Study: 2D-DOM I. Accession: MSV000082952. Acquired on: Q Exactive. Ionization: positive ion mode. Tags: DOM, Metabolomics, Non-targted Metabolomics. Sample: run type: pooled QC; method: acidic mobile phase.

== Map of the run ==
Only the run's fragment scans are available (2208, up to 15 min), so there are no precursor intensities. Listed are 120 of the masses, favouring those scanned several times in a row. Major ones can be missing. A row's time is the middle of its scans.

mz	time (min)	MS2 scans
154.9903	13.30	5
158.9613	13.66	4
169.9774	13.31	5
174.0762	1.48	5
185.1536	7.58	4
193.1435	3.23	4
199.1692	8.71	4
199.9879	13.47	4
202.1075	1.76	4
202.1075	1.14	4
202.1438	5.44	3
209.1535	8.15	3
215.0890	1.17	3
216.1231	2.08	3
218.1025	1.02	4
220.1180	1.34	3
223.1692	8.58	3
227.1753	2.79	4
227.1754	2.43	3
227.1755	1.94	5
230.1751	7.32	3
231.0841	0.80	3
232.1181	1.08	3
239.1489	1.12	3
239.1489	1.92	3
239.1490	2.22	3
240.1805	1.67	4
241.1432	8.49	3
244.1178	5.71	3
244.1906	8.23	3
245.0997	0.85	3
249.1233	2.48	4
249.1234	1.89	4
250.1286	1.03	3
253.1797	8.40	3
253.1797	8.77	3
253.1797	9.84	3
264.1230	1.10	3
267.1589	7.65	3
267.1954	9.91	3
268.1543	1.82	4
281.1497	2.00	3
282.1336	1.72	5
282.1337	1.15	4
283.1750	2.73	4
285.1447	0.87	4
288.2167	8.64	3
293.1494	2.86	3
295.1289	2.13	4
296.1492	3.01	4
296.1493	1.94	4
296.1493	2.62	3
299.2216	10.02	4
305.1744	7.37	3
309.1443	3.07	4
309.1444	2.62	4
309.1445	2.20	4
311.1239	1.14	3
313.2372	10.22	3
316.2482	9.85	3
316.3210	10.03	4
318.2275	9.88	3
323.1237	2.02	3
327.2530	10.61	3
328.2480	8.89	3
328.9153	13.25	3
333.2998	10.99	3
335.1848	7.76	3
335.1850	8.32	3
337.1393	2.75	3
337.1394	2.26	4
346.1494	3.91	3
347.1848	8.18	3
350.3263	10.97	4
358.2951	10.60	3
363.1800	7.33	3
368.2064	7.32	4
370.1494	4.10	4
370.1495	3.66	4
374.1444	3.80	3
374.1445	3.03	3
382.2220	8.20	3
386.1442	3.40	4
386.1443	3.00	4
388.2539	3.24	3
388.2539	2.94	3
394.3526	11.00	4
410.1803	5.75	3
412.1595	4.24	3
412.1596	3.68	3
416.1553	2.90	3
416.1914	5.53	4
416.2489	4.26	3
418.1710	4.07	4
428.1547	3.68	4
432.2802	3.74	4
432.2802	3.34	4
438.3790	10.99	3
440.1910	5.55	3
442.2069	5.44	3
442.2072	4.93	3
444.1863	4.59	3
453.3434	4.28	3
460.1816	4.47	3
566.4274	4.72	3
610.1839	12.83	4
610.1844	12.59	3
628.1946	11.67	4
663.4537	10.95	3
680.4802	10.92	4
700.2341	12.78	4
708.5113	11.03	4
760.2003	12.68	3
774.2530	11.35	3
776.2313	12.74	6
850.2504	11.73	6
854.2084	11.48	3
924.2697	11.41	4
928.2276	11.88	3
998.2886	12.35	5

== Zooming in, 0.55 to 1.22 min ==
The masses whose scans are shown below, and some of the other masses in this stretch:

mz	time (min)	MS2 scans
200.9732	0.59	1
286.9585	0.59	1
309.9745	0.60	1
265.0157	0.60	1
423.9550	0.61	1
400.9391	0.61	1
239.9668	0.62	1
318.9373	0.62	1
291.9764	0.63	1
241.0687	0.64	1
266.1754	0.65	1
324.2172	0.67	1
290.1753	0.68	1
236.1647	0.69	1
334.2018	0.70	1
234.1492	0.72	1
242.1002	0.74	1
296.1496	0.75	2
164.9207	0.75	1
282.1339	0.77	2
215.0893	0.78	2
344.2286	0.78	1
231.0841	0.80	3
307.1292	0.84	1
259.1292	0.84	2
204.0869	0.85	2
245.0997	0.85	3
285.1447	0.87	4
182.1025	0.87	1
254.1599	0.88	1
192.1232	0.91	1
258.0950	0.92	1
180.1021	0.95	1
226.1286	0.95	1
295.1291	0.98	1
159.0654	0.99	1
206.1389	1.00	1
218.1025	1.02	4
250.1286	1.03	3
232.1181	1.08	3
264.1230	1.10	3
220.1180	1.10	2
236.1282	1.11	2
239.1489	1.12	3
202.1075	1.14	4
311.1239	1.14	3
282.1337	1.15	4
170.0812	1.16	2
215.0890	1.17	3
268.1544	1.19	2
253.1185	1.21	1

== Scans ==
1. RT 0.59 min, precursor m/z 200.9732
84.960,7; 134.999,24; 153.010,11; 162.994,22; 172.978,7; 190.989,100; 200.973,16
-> Reads as calcium adduct ion (CaC8H3NO3+). Estimated probability 0.93.

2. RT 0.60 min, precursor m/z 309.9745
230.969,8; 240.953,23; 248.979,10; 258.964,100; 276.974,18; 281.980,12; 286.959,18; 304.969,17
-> Likely inorganic or metal-containing ion. Estimated probability 0.80.

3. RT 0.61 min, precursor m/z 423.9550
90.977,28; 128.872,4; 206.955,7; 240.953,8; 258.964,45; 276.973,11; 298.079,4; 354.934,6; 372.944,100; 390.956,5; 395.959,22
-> Likely inorganic or metal-containing ion. Estimated probability 0.80.

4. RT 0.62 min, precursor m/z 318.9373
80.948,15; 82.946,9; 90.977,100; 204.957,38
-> Likely inorganic or metal-containing ion. Estimated probability 0.80.

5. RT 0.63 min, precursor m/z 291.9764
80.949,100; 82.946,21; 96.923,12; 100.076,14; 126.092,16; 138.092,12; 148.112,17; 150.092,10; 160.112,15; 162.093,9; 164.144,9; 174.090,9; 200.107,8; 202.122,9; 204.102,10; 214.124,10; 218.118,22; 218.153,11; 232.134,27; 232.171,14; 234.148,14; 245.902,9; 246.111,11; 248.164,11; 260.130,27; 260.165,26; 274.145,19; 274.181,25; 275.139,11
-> Formula: undetermined. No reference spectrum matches.

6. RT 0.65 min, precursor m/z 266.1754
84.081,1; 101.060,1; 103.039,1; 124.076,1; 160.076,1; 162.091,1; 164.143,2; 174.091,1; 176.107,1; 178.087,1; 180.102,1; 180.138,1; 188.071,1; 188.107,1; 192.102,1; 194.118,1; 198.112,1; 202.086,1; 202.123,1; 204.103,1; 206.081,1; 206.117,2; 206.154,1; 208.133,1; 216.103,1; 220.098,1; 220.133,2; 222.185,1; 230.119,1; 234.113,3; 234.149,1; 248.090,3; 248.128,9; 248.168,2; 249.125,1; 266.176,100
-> Tentative composition C15H24NO3+.

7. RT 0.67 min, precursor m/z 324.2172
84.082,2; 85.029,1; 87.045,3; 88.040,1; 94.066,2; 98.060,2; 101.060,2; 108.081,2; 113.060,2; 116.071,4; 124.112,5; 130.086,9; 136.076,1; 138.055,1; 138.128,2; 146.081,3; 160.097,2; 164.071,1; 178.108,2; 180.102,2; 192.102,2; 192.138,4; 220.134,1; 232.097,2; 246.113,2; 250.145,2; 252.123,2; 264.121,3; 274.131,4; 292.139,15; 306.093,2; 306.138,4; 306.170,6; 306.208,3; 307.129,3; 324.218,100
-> Tentative composition C18H30NO4+. Estimated probability 0.60.
Peaks:
- 84.082 = C5H10N+
- 85.029 = C4H5O2+
- 87.045 = C4H7O2+
- 88.040 = C3H6NO2+
- 94.066 = C6H8N+
- 98.060 = C5H8NO+
- 101.060 = C5H9O2+
- 108.081 = C7H10N+
- 113.060 = C6H9O2+
- 116.071 = C5H10NO2+
- 124.112 = C8H14N+
- 130.086 = C6H12NO2+
- 136.076 = C8H10NO+
- 138.055 = C7H8NO2+
- 138.128 = C9H16N+
- 146.081 = C6H12NO3+
- 160.097 = C7H14NO3+
- 164.071 = C9H10NO2+
- 178.108 = C7H16NO4+
- 180.102 = C10H14NO2+
- 192.102 = C11H14NO2+
- 192.138 = C12H18NO+
- 220.134 = C13H18NO2+
- 250.145 = C14H20NO3+
- 252.123 = C13H18NO4+
- 306.208 = C18H28NO3+
- 324.218 = C18H30NO4+ precursor

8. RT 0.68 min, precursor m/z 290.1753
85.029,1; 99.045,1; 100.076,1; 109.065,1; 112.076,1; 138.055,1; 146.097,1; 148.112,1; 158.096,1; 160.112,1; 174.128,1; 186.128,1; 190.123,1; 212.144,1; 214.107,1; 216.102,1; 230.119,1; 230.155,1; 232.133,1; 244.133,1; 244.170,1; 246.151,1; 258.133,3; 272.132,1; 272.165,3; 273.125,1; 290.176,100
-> Composition C17H24NO3+; not identified further. Estimated probability 0.95.
Peaks:
- 85.029 = C4H5O2+
- 99.045 = C5H7O2+
- 100.076 = C5H10NO+
- 109.065 = C7H9O+
- 112.076 = C6H10NO+
- 138.055 = C7H8NO2+
- 146.097 = C10H12N+
- 148.112 = C10H14N+
- 158.096 = C11H12N+
- 160.112 = C11H14N+
- 174.128 = C12H16N+
- 186.128 = C13H16N+
- 190.123 = C12H16NO+
- 212.144 = C15H18N+
- 216.102 = C13H14NO2+
- 230.119 = C14H16NO2+
- 230.155 = C15H20NO+
- 244.133 = C15H18NO2+
- 244.170 = C16H22NO+
- 272.165 = C17H22NO2+
- 290.176 = C17H24NO3+ precursor

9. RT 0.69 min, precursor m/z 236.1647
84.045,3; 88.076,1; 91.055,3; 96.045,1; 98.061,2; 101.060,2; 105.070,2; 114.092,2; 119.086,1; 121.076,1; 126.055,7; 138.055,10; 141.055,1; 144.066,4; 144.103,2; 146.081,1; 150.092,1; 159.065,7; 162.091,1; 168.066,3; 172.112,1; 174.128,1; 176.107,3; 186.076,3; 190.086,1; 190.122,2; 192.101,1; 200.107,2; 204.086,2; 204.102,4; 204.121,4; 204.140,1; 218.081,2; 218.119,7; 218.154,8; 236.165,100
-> Ion C14H22NO2+, likely [M+H]+ of C14H21NO2; structure open. Estimated probability 0.82.
Peaks:
- 84.045 = C4H6NO+
- 88.076 = C4H10NO+
- 91.055 = C7H7+
- 96.045 = C5H6NO+
- 98.061 = C5H8NO+
- 101.060 = C5H9O2+
- 105.070 = C8H9+
- 114.092 = C6H12NO+
- 119.086 = C9H11+
- 126.055 = C6H8NO2+
- 138.055 = C7H8NO2+
- 144.103 = C7H14NO2+
- 150.092 = C9H12NO+
- 162.091 = C10H12NO+
- 172.112 = C12H14N+
- 174.128 = C12H16N+
- 190.122 = C12H16NO+
- 204.140 = C13H18NO+
- 218.154 = C14H20NO+
- 236.165 = C14H22NO2+ precursor

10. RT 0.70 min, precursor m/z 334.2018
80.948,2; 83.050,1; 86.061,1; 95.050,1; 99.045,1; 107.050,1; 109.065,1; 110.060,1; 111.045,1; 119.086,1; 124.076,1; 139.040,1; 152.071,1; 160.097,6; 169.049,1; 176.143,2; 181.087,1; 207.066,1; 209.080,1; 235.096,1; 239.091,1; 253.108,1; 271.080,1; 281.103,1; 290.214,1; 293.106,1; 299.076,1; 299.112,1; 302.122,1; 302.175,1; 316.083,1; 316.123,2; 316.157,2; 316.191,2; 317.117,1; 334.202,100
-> Tentative composition C19H28NO4+.

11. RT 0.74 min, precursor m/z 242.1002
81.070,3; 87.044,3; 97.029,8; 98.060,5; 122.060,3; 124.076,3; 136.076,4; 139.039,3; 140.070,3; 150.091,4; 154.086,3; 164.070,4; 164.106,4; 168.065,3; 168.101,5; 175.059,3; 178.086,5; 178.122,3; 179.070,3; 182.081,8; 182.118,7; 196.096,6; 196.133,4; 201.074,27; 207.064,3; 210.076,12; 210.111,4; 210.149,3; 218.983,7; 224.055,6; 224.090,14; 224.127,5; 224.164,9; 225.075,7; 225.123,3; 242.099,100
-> Mass differences fit NH3 to 225.075, H2O to 224.090, CH4O to 210.076, C2H4O2 to 182.081. Fragments with one fitting formula: 98.060 C5H8NO+, 87.044 C4H7O2+, 81.070 C6H9+. Formula: undetermined. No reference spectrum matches.

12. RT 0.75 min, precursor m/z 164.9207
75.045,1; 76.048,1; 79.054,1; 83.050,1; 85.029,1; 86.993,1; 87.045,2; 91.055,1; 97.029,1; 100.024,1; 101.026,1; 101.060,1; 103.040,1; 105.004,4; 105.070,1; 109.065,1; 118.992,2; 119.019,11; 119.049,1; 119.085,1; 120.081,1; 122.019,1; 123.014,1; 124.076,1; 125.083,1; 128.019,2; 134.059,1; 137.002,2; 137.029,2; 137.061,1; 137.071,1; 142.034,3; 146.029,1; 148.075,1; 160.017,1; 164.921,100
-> Formula: undetermined. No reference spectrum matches.

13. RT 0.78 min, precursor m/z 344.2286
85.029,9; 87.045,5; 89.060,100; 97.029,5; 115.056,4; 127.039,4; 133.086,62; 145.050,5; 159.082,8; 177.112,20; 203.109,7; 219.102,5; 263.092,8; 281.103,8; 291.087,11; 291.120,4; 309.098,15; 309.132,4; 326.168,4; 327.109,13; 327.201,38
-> Likely heptaethylene glycol, OCCOCCOCCOCCOCCOCCOCCO or a close isomer (C14H30O8, [M+NH4]+). Estimated probability 0.87.
Structure candidates for C14H30O8 [M+NH4]+, most likely first:
- heptaethylene glycol, OCCOCCOCCOCCOCCOCCOCCO 14%
- not listed 86%
Peaks:
- 85.029 = C4H5O2+
- 87.045 = C4H7O2+
- 89.060 = C4H9O2+
- 97.029 = C5H5O2+
- 127.039 = C6H7O3+
- 133.086 = C6H13O3+
- 145.050 = C6H9O4+
- 159.082 = C11H11O+
- 177.112 = C8H17O4+

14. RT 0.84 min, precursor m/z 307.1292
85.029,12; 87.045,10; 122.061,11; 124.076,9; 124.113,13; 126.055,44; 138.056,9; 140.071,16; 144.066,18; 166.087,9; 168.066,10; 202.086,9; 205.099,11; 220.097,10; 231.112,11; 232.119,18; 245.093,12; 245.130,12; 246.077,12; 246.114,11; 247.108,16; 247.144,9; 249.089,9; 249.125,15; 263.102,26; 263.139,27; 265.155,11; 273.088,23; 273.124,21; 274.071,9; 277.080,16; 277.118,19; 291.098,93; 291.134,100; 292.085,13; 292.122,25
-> Tentative composition C15H19N2O5+. This ion alone may not settle the call. Estimated probability 0.51.
Peaks:
- 85.029 = C4H5O2+
- 87.045 = C4H7O2+
- 122.061 = C7H8NO+
- 124.076 = C7H10NO+
- 124.113 = C8H14N+
- 126.055 = C6H8NO2+
- 138.056 = C7H8NO2+
- 140.071 = C7H10NO2+
- 144.066 = C6H10NO3+
- 166.087 = C9H12NO2+
- 168.066 = C8H10NO3+
- 202.086 = C12H12NO2+
- 220.097 = C12H14NO3+
- 245.093 = C13H13N2O3+
- 245.130 = C14H17N2O2+
- 246.077 = C13H12NO4+
- 246.114 = C14H16NO3+
- 247.108 = C13H15N2O3+
- 249.125 = C13H17N2O3+
- 263.139 = C14H19N2O3+
- 273.088 = C14H13N2O4+
- 291.098 = C14H15N2O5+

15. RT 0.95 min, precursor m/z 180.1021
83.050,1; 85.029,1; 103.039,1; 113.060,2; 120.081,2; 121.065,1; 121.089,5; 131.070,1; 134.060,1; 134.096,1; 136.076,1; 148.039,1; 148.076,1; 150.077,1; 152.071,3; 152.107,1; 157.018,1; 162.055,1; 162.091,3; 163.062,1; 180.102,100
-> Ion C10H14NO2+, likely [M+H]+ of C10H13NO2; structure open. Estimated probability 0.86. Likely class: Pyridines and derivatives.
Peaks:
- 83.050 = C5H7O+
- 85.029 = C4H5O2+
- 113.060 = C6H9O2+
- 120.081 = C8H10N+
- 121.065 = C8H9O+
- 121.089 = C8H11N+•
- 134.060 = C8H8NO+
- 134.096 = C9H12N+
- 136.076 = C8H10NO+
- 148.076 = C9H10NO+
- 152.071 = C8H10NO2+
- 152.107 = C9H14NO+
- 162.091 = C10H12NO+
- 180.102 = C10H14NO2+ precursor

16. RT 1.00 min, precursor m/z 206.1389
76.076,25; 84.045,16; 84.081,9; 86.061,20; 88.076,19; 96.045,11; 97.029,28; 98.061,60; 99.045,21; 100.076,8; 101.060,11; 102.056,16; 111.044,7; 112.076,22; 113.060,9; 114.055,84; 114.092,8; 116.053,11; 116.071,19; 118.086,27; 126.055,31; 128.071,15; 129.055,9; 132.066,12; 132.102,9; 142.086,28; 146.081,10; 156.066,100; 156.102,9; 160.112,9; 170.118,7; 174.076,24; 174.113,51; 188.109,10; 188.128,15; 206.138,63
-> Composition C9H20NO4+; not identified further. Estimated probability 0.94.
Peaks:
- 76.076 = C3H10NO+
- 84.045 = C4H6NO+
- 84.081 = C5H10N+
- 86.061 = C4H8NO+
- 88.076 = C4H10NO+
- 96.045 = C5H6NO+
- 97.029 = C5H5O2+
- 98.061 = C5H8NO+
- 99.045 = C5H7O2+
- 100.076 = C5H10NO+
- 101.060 = C5H9O2+
- 102.056 = C4H8NO2+
- 111.044 = C6H7O2+
- 112.076 = C6H10NO+
- 113.060 = C6H9O2+
- 114.092 = C6H12NO+
- 116.071 = C5H10NO2+
- 118.086 = C5H12NO2+
- 126.055 = C6H8NO2+
- 128.071 = C6H10NO2+
- 129.055 = C6H9O3+
- 132.066 = C5H10NO3+
- 132.102 = C6H14NO2+
- 142.086 = C7H12NO2+
- 146.081 = C6H12NO3+
- 156.102 = C8H14NO2+
- 170.118 = C9H16NO2+
- 174.113 = C8H16NO3+
- 188.128 = C9H18NO3+
- 206.138 = C9H20NO4+ precursor

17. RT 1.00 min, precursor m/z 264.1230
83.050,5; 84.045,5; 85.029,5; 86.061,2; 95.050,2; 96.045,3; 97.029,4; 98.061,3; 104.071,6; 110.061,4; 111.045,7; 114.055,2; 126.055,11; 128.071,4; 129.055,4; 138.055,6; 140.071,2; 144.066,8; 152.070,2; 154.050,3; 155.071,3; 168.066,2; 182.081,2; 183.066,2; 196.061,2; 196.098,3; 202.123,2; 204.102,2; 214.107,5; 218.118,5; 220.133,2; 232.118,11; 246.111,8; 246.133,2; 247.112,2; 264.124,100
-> Composition C14H18NO4+; not identified further. Estimated probability 1.00.
Peaks:
- 83.050 = C5H7O+
- 84.045 = C4H6NO+
- 85.029 = C4H5O2+
- 86.061 = C4H8NO+
- 95.050 = C6H7O+
- 96.045 = C5H6NO+
- 97.029 = C5H5O2+
- 98.061 = C5H8NO+
- 104.071 = C4H10NO2+
- 110.061 = C6H8NO+
- 111.045 = C6H7O2+
- 114.055 = C5H8NO2+
- 126.055 = C6H8NO2+
- 128.071 = C6H10NO2+
- 129.055 = C6H9O3+
- 138.055 = C7H8NO2+
- 140.071 = C7H10NO2+
- 144.066 = C6H10NO3+
- 152.070 = C8H10NO2+
- 154.050 = C7H8NO3+
- 155.071 = C8H11O3+
- 168.066 = C8H10NO3+
- 182.081 = C9H12NO3+
- 183.066 = C9H11O4+
- 196.061 = C9H10NO4+
- 196.098 = C10H14NO3+
- 202.123 = C13H16NO+
- 204.102 = C12H14NO2+
- 214.107 = C10H16NO4+
- 218.118 = C13H16NO2+
- 220.133 = C13H18NO2+
- 264.124 = C14H18NO4+ precursor

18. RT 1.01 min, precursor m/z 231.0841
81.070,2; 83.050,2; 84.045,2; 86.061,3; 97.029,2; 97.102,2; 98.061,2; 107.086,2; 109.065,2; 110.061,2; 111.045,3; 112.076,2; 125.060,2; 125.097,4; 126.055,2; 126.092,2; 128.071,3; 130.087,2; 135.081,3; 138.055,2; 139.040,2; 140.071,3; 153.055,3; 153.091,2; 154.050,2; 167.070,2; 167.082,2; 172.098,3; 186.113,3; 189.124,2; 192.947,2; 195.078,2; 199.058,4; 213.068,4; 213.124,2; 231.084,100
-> Composition C8H16NaO6+; not identified further. This ion alone may not settle the call.

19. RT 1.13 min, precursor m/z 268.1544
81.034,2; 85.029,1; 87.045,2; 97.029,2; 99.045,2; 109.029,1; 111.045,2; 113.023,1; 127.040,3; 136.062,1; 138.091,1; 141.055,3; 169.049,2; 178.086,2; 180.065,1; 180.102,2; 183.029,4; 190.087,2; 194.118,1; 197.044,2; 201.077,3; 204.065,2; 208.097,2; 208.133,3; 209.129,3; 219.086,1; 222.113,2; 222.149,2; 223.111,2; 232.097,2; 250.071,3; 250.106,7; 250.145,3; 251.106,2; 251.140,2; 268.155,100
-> Composition C14H22NO4+; not identified further. Estimated probability 0.91.
Peaks:
- 81.034 = C5H5O+
- 85.029 = C4H5O2+
- 87.045 = C4H7O2+
- 97.029 = C5H5O2+
- 99.045 = C5H7O2+
- 109.029 = C6H5O2+
- 111.045 = C6H7O2+
- 113.023 = C5H5O3+
- 127.040 = C6H7O3+
- 138.091 = C8H12NO+
- 141.055 = C7H9O3+
- 169.049 = C8H9O4+
- 178.086 = C10H12NO2+
- 180.065 = C9H10NO3+
- 180.102 = C10H14NO2+
- 190.087 = C11H12NO2+
- 194.118 = C11H16NO2+
- 208.097 = C11H14NO3+
- 208.133 = C12H18NO2+
- 222.113 = C12H16NO3+
- 222.149 = C13H20NO2+
- 250.145 = C14H20NO3+
- 268.155 = C14H22NO4+ precursor

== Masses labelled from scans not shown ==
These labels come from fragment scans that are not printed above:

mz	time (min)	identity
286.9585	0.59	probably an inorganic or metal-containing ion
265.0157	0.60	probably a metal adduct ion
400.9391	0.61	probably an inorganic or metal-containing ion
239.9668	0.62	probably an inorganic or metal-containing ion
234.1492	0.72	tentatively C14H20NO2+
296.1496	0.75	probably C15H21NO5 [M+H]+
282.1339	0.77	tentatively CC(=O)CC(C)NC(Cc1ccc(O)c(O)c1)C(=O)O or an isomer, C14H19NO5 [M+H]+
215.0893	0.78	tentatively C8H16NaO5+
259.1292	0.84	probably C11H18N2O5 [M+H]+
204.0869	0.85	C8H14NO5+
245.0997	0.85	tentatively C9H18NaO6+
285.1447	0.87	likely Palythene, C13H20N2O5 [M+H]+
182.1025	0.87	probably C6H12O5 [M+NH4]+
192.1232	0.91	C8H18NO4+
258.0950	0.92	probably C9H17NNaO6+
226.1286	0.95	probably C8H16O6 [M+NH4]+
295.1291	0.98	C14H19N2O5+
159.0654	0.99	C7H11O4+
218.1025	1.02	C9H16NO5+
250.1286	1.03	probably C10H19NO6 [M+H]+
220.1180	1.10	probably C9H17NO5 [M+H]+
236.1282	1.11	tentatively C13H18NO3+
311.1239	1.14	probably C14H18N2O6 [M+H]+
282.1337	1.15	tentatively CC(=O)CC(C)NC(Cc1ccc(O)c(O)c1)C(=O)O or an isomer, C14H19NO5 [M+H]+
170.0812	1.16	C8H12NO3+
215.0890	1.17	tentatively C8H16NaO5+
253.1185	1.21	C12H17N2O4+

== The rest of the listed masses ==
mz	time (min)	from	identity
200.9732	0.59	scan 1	probably a calcium adduct ion
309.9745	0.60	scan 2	probably an inorganic or metal-containing ion
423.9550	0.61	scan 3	probably an inorganic or metal-containing ion
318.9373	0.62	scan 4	probably an inorganic or metal-containing ion
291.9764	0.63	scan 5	unknown
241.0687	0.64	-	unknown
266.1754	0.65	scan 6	tentatively C15H24NO3+
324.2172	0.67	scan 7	tentatively C18H30NO4+
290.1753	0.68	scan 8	C17H24NO3+
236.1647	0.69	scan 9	probably C14H21NO2 [M+H]+
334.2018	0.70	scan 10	tentatively C19H28NO4+
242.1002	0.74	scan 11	unknown
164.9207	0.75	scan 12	unknown
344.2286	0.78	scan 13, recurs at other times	likely heptaethylene glycol or an isomer, C14H30O8 [M+NH4]+, usually a lab contaminant (perhaps background, or a peak's tail)
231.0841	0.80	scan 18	probably C8H16NaO6+
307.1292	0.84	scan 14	tentatively C15H19N2O5+
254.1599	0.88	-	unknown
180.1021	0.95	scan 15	probably C10H13NO2 [M+H]+
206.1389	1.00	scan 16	C9H20NO4+
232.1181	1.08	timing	probably [M+H-H2O]+ of the molecule that gives 250.1286 (C10H19NO6)
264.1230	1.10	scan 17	C14H18NO4+
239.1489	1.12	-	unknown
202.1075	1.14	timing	probably [M+H-H2O]+ of the molecule that gives 220.1180 (C9H17NO5)
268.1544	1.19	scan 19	C14H22NO4+

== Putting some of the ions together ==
- At 1.03 min, 2 masses probably come from one molecule, C10H19NO6: 250.1286 [M+H]+ and 232.1181 [M+H-H2O]+.
- At 1.10 min, 2 masses probably come from one molecule, C9H17NO5: 220.1180 [M+H]+ and 202.1075 [M+H-H2O]+.